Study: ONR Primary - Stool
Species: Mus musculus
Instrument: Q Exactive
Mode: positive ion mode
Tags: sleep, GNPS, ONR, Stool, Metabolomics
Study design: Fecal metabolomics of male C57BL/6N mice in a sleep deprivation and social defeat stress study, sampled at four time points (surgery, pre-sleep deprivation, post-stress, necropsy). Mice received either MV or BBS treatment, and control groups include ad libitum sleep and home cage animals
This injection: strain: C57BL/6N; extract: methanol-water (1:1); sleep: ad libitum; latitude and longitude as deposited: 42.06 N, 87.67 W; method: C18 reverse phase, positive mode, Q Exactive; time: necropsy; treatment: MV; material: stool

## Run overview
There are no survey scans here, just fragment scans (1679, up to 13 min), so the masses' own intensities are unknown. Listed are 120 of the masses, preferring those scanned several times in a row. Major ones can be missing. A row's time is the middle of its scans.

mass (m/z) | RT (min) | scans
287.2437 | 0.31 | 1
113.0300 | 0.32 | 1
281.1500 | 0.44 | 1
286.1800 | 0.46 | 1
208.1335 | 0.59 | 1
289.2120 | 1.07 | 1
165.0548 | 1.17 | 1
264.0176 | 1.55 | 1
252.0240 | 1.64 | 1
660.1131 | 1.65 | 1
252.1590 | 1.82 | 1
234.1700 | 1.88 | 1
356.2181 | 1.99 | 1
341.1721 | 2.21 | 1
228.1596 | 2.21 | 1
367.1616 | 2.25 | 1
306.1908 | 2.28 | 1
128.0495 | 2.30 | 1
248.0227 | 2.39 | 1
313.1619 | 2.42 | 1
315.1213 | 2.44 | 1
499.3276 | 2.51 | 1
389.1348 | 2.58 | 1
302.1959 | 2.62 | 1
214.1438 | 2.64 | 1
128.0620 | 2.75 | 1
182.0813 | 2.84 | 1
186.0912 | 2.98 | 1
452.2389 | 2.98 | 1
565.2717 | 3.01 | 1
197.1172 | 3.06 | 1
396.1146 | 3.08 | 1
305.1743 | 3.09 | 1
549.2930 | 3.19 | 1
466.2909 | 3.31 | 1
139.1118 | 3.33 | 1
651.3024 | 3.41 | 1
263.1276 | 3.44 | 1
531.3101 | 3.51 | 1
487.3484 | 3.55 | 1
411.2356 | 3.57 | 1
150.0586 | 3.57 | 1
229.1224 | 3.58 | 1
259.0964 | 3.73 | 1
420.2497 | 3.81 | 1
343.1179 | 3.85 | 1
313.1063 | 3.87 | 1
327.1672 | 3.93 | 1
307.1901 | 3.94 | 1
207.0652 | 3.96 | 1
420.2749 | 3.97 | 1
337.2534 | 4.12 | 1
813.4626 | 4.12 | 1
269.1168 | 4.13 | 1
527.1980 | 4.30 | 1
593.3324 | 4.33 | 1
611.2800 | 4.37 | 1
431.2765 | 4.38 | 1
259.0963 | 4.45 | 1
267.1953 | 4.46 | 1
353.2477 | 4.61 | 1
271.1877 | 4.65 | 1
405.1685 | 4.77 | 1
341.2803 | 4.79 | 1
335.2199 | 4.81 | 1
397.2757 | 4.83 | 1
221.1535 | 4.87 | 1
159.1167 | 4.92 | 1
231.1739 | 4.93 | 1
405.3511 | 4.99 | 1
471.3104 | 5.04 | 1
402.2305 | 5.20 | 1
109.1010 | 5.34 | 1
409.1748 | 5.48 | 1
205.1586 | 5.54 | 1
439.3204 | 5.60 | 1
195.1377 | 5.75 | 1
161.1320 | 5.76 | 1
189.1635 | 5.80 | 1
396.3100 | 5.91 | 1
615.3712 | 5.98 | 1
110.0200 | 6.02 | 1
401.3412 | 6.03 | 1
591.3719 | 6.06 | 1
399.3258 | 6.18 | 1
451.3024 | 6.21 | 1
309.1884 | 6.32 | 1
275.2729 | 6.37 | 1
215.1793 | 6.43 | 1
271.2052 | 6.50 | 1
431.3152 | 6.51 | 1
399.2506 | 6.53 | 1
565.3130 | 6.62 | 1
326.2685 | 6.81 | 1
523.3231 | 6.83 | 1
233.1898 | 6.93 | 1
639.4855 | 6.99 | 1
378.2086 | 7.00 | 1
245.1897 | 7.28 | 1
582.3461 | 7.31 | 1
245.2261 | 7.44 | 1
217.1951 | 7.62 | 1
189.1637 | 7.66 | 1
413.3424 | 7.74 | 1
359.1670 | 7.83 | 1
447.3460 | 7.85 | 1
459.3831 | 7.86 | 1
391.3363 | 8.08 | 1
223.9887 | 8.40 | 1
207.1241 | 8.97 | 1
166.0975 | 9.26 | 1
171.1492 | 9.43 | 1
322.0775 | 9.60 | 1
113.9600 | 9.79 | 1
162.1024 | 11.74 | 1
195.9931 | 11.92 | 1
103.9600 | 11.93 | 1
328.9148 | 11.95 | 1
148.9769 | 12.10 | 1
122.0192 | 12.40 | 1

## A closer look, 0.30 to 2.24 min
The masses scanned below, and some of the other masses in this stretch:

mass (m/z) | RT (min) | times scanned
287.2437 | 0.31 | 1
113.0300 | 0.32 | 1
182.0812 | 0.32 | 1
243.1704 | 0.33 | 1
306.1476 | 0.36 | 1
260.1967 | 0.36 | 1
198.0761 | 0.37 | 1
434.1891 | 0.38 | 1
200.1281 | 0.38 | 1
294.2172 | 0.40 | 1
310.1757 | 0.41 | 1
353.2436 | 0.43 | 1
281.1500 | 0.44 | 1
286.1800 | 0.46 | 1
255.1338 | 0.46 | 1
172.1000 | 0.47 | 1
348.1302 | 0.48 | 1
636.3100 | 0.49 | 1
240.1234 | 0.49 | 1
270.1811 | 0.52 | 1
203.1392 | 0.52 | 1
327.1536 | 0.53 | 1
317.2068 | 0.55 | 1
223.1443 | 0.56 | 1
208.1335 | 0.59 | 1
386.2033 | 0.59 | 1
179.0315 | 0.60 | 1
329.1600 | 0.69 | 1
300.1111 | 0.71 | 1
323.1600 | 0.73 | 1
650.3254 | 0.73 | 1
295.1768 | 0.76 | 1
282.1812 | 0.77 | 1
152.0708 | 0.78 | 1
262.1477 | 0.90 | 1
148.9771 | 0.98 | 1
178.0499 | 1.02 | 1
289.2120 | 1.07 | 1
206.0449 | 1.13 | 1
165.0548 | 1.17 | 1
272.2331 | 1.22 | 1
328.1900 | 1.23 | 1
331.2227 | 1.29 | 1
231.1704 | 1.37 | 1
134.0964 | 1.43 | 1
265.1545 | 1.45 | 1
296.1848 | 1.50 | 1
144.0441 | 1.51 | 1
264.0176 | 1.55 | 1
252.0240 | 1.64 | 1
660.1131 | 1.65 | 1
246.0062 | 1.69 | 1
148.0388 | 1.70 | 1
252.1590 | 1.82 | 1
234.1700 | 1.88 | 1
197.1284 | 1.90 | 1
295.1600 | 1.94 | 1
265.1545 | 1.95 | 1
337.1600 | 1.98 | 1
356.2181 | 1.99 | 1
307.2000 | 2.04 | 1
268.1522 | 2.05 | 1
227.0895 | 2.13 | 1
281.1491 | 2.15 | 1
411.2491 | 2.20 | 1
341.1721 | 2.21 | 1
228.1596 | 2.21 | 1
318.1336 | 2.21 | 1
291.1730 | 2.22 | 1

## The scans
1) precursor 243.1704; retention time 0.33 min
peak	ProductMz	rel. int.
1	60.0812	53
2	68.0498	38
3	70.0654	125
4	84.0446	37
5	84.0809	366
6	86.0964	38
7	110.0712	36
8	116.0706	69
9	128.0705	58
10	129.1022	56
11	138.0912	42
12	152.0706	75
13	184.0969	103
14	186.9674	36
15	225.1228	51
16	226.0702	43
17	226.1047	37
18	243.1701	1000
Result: Tentative composition C12H23N2O3+. (p = 0.81).
Assigned peaks: 243.1701 C12H23N2O3+ (precursor); 184.0969 C9H14NO3+ (loss of C3H9N); 138.0912 C8H12NO+; 129.1022 C6H13N2O+; 128.0705 C6H10NO2+; 116.0706 C5H10NO2+; 86.0964 C5H12N+; 84.0809 C5H10N+; 84.0446 C4H6NO+; 70.0654 C4H8N+; 68.0498 C4H6N+; 60.0812 C3H10N+

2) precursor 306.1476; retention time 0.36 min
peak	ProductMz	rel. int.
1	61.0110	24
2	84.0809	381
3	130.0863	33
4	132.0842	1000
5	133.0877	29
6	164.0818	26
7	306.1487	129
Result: Ranked ion formulas (unconfirmed): C12H24N3O4S+, score 0.76. If right, neutral C12H23N3O4S, [M+H]+. Under C12H24N3O4S+: fragment formulas: 132.0842 C6H14NS+, 84.0809 C5H10N+. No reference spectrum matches.

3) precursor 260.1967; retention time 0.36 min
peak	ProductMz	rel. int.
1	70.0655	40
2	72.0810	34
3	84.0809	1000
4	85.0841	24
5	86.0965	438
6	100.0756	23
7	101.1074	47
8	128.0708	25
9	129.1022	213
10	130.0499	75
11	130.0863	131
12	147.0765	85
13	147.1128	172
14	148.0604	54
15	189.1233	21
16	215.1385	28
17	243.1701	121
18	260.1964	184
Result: [M+H]+ of C12H25N3O3: H-Lys-Leu-OH, CC(C)CC(NC(=O)C(N)CCCCN)C(=O)O, or an isomer much like it. (p = 0.92). Likely class: Carboxylic acids and derivatives.
Possible structures for C12H25N3O3 [M+H]+ (probability): H-Lys-Leu-OH, CC(C)CC(NC(=O)C(N)CCCCN)C(=O)O, p=40%; Lysyl-Isoleucine, CCC(C)C(NC(=O)C(N)CCCCN)C(=O)O, p=4%; none of these, p=56%
Assigned peaks: 260.1964 C12H26N3O3+ (precursor); 243.1701 C12H23N2O3+ (loss of NH3); 147.1128 C6H15N2O2+; 147.0765 C5H11N2O3+; 130.0863 C6H12NO2+; 130.0499 C5H8NO3+; 129.1022 C6H13N2O+; 101.1074 C5H13N2+; 86.0965 C5H12N+; 84.0809 C5H10N+

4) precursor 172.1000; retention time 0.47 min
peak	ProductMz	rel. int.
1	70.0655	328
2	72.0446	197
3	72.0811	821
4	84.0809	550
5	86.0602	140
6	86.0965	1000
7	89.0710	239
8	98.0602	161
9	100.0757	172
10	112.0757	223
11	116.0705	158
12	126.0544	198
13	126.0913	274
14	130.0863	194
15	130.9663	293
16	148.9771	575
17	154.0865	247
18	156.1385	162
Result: Formula: undetermined. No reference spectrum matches.

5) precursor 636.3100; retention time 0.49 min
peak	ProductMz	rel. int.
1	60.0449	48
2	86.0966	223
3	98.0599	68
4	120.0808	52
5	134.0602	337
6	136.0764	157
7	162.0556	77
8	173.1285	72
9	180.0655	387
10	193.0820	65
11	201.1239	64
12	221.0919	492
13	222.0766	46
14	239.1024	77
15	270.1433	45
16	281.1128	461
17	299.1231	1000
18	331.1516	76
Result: Fragments with one fitting formula: 173.1285 C8H17N2O2+, 136.0764 C8H10NO+, 120.0808 C8H10N+, 98.0599 C5H8NO+, 86.0966 C5H12N+. Commonly read as 136.0764 (tyrosine immonium), 86.0966 (leucine or isoleucine immonium), though other structures fit. Formula: undetermined. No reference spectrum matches.

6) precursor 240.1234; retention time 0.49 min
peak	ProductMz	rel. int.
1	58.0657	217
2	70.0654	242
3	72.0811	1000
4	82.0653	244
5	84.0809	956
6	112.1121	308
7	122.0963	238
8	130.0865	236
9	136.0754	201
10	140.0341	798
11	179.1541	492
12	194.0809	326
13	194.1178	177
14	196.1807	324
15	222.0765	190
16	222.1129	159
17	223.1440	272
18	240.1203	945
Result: Neutral losses: H2O to 222.1129, CH2O2 to 194.1178, C2H6O to 194.0809. Ranked ion formulas (unconfirmed): C12H18NO4+, score 0.89. If right, neutral C12H17NO4, [M+H]+. Under C12H18NO4+: fragment formulas: 222.1129 C12H16NO3+, 194.1178 C11H16NO2+, 194.0809 C10H12NO3+, 140.0341 C6H6NO3+, 136.0754 C8H10NO+, 130.0865 C6H12NO2+, 122.0963 C8H12N+, 112.1121 C7H14N+, 84.0809 C5H10N+, 82.0653 C5H8N+, 72.0811 C4H10N+, 70.0654 C4H8N+, 58.0657 C3H8N+. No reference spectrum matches.

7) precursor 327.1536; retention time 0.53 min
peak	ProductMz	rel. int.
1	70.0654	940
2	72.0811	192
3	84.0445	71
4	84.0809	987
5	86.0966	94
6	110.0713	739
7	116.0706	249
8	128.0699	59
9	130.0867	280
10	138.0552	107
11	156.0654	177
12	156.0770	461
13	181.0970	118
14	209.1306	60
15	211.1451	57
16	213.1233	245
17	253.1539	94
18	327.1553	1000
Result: Neutral losses: C6H10O4 to 181.0970. Fragments with one fitting formula: 156.0654 C7H10NO3+, 138.0552 C7H8NO2+, 130.0867 C6H12NO2+, 116.0706 C5H10NO2+, 110.0713 C5H8N3+, 86.0966 C5H12N+, 84.0809 C5H10N+, 84.0445 C4H6NO+, 72.0811 C4H10N+, 70.0654 C4H8N+. Commonly read as 110.0713 (histidine immonium), 84.0809 (lysine or pipecolate immonium), 70.0654 (proline immonium), though other structures fit. Formula: undetermined. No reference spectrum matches.

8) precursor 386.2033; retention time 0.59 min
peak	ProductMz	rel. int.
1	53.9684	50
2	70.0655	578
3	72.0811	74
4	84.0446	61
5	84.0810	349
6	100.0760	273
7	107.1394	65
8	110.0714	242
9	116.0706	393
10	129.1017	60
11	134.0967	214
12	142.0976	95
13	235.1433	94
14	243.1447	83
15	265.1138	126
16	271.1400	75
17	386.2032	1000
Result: Fragments with one fitting formula: 142.0976 C6H12N3O+, 134.0967 C9H12N+, 116.0706 C5H10NO2+, 110.0714 C5H8N3+, 100.0760 C5H10NO+, 84.0810 C5H10N+, 84.0446 C4H6NO+, 72.0811 C4H10N+, 70.0655 C4H8N+. Commonly read as 110.0714 (histidine immonium), 84.0810 (lysine or pipecolate immonium), 70.0655 (proline immonium), though other structures fit. Ranked ion formulas (unconfirmed): C16H28N5O6+, score 0.23. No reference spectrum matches.

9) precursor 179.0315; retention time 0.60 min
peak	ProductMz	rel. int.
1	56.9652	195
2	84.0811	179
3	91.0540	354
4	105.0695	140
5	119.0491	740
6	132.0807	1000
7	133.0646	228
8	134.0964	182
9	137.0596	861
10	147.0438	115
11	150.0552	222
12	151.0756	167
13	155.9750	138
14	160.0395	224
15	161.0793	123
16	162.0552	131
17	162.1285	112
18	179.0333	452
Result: Formula: undetermined. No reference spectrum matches.

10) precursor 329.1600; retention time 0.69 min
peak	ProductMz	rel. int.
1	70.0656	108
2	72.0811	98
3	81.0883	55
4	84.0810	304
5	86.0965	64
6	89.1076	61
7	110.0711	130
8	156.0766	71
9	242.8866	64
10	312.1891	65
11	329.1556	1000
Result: Ranked ion formulas (unconfirmed): C17H21N4O3+, score 0.52. If right, neutral C17H20N4O3, [M+H]+. Under C17H21N4O3+: peaks explained: 156.0766 C6H10N3O2+, 110.0711 C5H8N3+, 89.1076 C4H13N2+, 86.0965 C5H12N+, 84.0810 C5H10N+, 72.0811 C4H10N+, 70.0656 C4H8N+. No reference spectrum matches.

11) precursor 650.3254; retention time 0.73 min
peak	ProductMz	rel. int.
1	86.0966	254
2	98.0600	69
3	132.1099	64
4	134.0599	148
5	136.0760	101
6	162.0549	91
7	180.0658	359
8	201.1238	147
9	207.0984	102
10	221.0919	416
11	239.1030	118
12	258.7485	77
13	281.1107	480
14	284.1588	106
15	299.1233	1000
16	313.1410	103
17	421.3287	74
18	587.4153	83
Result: Fragments with one fitting formula: 136.0760 C8H10NO+, 98.0600 C5H8NO+, 86.0966 C5H12N+. Commonly read as 86.0966 (leucine or isoleucine immonium), though other structures fit. Formula: undetermined. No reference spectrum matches.

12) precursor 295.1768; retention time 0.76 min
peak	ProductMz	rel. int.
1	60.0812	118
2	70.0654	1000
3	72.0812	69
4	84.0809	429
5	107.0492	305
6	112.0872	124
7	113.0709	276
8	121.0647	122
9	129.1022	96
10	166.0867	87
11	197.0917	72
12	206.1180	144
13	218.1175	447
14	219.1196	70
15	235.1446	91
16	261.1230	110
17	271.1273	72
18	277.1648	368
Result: Ranked ion formulas (unconfirmed): C14H23N4O3+, score 0.76. If right, neutral C14H22N4O3, [M+H]+. Under C14H23N4O3+: assigned ions: 277.1648 C14H21N4O2+, 235.1446 C13H19N2O2+, 218.1175 C13H16NO2+, 206.1180 C12H16NO2+, 197.0917 C9H13N2O3+, 166.0867 C9H12NO2+, 129.1022 C6H13N2O+, 121.0647 C8H9O+, 113.0709 C5H9N2O+, 112.0872 C5H10N3+, 107.0492 C7H7O+, 84.0809 C5H10N+, 72.0812 C4H10N+, 70.0654 C4H8N+, 60.0812 C3H10N+. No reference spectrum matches.

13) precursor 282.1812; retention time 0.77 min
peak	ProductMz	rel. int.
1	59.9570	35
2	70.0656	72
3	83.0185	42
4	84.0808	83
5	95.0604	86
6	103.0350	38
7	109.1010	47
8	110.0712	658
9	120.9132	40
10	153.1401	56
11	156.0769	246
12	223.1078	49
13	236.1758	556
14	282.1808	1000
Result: Likely 3-(1H-imidazol-5-yl)-2-(octanoylamino)propanoic acid, CCCCCCCC(=O)NC(Cc1cnc[nH]1)C(=O)O or a close isomer (C14H23N3O3, [M+H]+). (p = 0.80). Likely class: Carboxylic acids and derivatives.
Possible structures for C14H23N3O3 [M+H]+ (probability): 3-(1H-imidazol-5-yl)-2-(octanoylamino)propanoic acid, CCCCCCCC(=O)NC(Cc1cnc[nH]1)C(=O)O, p=21%; none of these, p=79%
Assigned peaks: 282.1808 C14H24N3O3+ (precursor); 236.1758 C13H22N3O+ (loss of CH2O2); 223.1078 C11H15N2O3+ (loss of C3H9N); 156.0769 C6H10N3O2+; 110.0712 C5H8N3+; 109.1010 C8H13+; 95.0604 C5H7N2+; 84.0808 C5H10N+; 70.0656 C4H8N+

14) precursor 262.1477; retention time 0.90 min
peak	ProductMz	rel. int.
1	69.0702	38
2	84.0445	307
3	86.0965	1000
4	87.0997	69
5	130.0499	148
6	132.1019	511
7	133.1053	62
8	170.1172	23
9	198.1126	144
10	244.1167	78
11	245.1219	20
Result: Tentatively gamma-Glutamylleucine, CC(C)CC(NC(=O)CCC(N)C(=O)O)C(=O)O or a related isomer (C11H20N2O5, [M+H]+). What was isolated is the M+1 isotope of that ion. (p = 0.55)

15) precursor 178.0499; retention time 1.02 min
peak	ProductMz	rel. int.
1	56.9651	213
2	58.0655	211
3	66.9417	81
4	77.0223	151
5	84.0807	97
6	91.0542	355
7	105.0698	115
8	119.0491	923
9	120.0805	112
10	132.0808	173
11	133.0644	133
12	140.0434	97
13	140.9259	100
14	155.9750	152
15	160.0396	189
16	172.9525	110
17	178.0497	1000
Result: The ion is C9H8NO3+. This scan alone may not settle the call.

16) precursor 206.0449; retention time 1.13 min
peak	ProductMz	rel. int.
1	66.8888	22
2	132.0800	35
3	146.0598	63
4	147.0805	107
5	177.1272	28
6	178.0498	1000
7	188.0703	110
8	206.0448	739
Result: Likely xanthurenic acid, O=C(O)c1cc(O)c2cccc(O)c2n1 (C10H7NO4, [M+H]+). (p = 0.72). Likely class: Quinolines and derivatives.
Possible structures for C10H7NO4 [M+H]+ (probability): xanthurenic acid, O=C(O)c1cc(O)c2cccc(O)c2n1, p=72%; none of these, p=28%
Assigned peaks: 206.0448 C10H8NO4+ (precursor); 178.0498 C9H8NO3+ (loss of CO)

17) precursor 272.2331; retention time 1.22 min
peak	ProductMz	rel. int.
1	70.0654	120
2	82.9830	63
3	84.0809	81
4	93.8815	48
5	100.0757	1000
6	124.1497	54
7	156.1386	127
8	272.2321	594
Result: Tentative composition C14H30N3O2+. (p = 0.74).
Assigned peaks: 272.2321 C14H30N3O2+ (precursor); 156.1386 C9H18NO+; 100.0757 C5H10NO+; 84.0809 C5H10N+; 70.0654 C4H8N+

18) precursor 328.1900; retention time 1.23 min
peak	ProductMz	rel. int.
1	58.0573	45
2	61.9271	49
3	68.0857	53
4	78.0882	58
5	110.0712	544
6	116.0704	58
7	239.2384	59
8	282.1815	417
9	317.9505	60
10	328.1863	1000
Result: Fragments with one fitting formula: 116.0704 C5H10NO2+, 110.0712 C5H8N3+. Commonly read as 110.0712 (histidine immonium), though other structures fit. Formula: undetermined. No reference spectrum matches.

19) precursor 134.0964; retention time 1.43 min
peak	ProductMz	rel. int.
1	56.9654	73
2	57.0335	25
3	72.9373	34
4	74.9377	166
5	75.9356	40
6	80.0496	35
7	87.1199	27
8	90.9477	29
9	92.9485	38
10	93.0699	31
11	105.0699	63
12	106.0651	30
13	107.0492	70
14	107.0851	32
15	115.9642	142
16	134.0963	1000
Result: The ion is C9H12N+. May be an in-source fragment.

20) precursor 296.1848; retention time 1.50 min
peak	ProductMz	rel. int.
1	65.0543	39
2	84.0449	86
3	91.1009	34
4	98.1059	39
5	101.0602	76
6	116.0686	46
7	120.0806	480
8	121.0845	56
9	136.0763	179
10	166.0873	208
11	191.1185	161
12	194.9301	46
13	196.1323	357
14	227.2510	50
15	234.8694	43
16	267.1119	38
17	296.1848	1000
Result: Likely formula C16H25NO4 ([M+H]+, ion C16H26NO4+). This scan alone may not settle the call. (p = 0.73).
Assigned peaks: 296.1848 C16H26NO4+ (precursor); 196.1323 C11H18NO2+; 136.0763 C8H10NO+; 120.0806 C8H10N+; 101.0602 C5H9O2+; 84.0449 C4H6NO+

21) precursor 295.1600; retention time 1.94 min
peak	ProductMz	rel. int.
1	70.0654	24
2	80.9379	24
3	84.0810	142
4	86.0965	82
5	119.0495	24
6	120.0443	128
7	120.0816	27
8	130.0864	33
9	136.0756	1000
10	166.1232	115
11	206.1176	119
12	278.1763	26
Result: Fragments with one fitting formula: 166.1232 C10H16NO+, 136.0756 C8H10NO+, 86.0965 C5H12N+, 84.0810 C5H10N+. Commonly read as 136.0756 (tyrosine immonium), though other structures fit. Formula: undetermined. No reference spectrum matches.

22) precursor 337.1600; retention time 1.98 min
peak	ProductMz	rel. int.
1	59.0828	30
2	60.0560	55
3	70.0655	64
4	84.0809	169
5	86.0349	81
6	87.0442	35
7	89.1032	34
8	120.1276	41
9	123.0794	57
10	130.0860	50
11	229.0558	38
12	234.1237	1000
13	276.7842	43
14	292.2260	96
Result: Fragments with one fitting formula: 84.0809 C5H10N+, 70.0655 C4H8N+. Commonly read as 84.0809 (lysine or pipecolate immonium), though other structures fit. Formula: undetermined. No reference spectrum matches.

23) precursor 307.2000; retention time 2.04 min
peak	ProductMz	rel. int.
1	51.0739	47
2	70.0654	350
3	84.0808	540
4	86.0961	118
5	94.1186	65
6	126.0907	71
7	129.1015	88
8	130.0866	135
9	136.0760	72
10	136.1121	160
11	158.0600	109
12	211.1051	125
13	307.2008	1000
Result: Tentative composition C17H27N2O3+. This spectrum alone may not be enough to confirm it. (p = 0.58).
Assigned peaks: 307.2008 C17H27N2O3+ (precursor); 158.0600 C10H8NO+; 136.1121 C9H14N+; 136.0760 C8H10NO+; 130.0866 C6H12NO2+; 129.1015 C6H13N2O+; 126.0907 C7H12NO+; 86.0961 C5H12N+; 84.0808 C5H10N+; 70.0654 C4H8N+

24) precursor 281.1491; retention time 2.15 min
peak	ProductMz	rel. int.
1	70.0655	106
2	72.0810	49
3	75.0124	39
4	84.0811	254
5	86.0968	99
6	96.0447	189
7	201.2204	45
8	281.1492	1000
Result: Tentative composition C14H21N2O4+. (p = 0.66).
Possible structures for C14H17NO4 [M+NH4]+ (probability): 4-(2-oxo-2-piperidin-1-ylethoxy)benzoic acid, O=C(O)c1ccc(OCC(=O)N2CCCCC2)cc1, p=11%; none of these, p=89%
Assigned peaks: 281.1492 C14H21N2O4+ (precursor); 96.0447 C5H6NO+; 86.0968 C5H12N+; 84.0811 C5H10N+; 72.0810 C4H10N+; 70.0655 C4H8N+

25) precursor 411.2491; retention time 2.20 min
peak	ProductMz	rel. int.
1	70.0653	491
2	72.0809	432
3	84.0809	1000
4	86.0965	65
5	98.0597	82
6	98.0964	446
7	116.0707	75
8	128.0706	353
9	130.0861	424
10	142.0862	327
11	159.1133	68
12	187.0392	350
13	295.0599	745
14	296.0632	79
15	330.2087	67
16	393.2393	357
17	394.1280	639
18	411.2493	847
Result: Neutral losses: H2O to 393.2393. Fragments with one fitting formula: 142.0862 C7H12NO2+, 128.0706 C6H10NO2+, 116.0707 C5H10NO2+, 98.0964 C6H12N+, 86.0965 C5H12N+, 84.0809 C5H10N+, 72.0809 C4H10N+, 70.0653 C4H8N+. Commonly read as 84.0809 (lysine or pipecolate immonium), 70.0653 (proline immonium), though other structures fit. Formula: undetermined. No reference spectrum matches.

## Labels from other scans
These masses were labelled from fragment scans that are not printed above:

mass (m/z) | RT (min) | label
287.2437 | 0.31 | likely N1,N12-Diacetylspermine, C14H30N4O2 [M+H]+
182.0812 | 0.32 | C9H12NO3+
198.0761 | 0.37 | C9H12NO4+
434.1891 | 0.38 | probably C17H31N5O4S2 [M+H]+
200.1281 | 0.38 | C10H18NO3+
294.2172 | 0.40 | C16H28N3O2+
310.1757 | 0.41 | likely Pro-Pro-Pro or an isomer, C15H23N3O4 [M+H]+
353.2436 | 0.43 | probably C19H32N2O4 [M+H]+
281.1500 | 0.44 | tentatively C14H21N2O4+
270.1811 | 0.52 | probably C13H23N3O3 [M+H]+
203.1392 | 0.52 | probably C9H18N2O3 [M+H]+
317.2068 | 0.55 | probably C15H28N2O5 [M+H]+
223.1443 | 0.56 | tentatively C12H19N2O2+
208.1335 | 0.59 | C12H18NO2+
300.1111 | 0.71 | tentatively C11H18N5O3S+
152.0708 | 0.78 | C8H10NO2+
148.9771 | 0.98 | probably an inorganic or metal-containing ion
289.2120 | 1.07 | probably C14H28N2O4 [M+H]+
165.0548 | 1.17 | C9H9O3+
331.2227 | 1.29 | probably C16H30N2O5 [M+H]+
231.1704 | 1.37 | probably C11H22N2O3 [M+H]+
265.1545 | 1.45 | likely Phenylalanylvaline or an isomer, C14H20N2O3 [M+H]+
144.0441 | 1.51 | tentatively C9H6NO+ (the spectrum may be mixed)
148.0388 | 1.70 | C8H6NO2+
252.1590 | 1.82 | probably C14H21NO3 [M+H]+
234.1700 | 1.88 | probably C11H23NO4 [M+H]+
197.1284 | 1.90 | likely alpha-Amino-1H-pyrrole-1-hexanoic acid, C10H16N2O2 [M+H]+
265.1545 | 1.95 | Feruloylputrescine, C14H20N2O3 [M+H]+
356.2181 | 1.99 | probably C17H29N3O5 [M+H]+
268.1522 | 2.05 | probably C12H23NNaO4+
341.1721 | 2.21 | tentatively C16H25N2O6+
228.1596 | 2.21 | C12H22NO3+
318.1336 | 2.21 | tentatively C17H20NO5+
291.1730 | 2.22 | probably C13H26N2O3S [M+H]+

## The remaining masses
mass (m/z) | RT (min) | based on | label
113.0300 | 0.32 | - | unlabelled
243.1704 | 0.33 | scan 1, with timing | probably [M+H-NH3]+ of the molecule that gives 260.1967 (H-Lys-Leu-OH or an isomer)
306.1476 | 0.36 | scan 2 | unlabelled
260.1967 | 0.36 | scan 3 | H-Lys-Leu-OH or an isomer, C12H25N3O3 [M+H]+
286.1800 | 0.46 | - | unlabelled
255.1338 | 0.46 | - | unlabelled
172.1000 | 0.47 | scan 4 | unlabelled
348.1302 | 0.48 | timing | probably [M+K]+ of the molecule that gives 310.1757 (likely Pro-Pro-Pro or an isomer)
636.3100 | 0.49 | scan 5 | unlabelled
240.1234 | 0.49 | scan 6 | unlabelled
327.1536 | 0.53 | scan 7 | unlabelled
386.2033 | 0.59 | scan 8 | unlabelled
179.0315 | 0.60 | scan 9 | unlabelled
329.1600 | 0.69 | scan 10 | unlabelled
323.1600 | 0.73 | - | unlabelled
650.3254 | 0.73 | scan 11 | unlabelled
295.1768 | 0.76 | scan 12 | unlabelled
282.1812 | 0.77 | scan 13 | likely 3-(1H-imidazol-5-yl)-2-(octanoylamino)propanoic acid or an isomer, C14H23N3O3 [M+H]+
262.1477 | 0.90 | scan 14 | perhaps an isotope peak of C11H21N2O5+
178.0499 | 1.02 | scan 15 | probably C9H8NO3+
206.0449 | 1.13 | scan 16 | likely xanthurenic acid, C10H7NO4 [M+H]+
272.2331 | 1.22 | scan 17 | tentatively C14H30N3O2+
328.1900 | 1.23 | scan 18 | unlabelled
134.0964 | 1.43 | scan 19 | probably C9H12N+
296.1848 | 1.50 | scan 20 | probably C16H25NO4 [M+H]+
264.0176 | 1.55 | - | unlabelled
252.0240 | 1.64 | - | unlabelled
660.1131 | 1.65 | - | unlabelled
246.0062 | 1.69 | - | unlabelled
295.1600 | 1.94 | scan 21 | unlabelled
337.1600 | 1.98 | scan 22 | unlabelled
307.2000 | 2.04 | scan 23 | tentatively C17H27N2O3+
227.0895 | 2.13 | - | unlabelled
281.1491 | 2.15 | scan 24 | tentatively C14H21N2O4+
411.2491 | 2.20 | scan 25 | unlabelled

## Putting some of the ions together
- At 0.36 min, 2 masses probably come from one molecule, H-Lys-Leu-OH or an isomer (C12H25N3O3): 260.1967 [M+H]+ and 243.1704 [M+H-NH3]+.
- At 0.41 min, 2 masses probably come from one molecule, likely Pro-Pro-Pro or an isomer (C15H23N3O4): 310.1757 [M+H]+ and 348.1302 [M+K]+.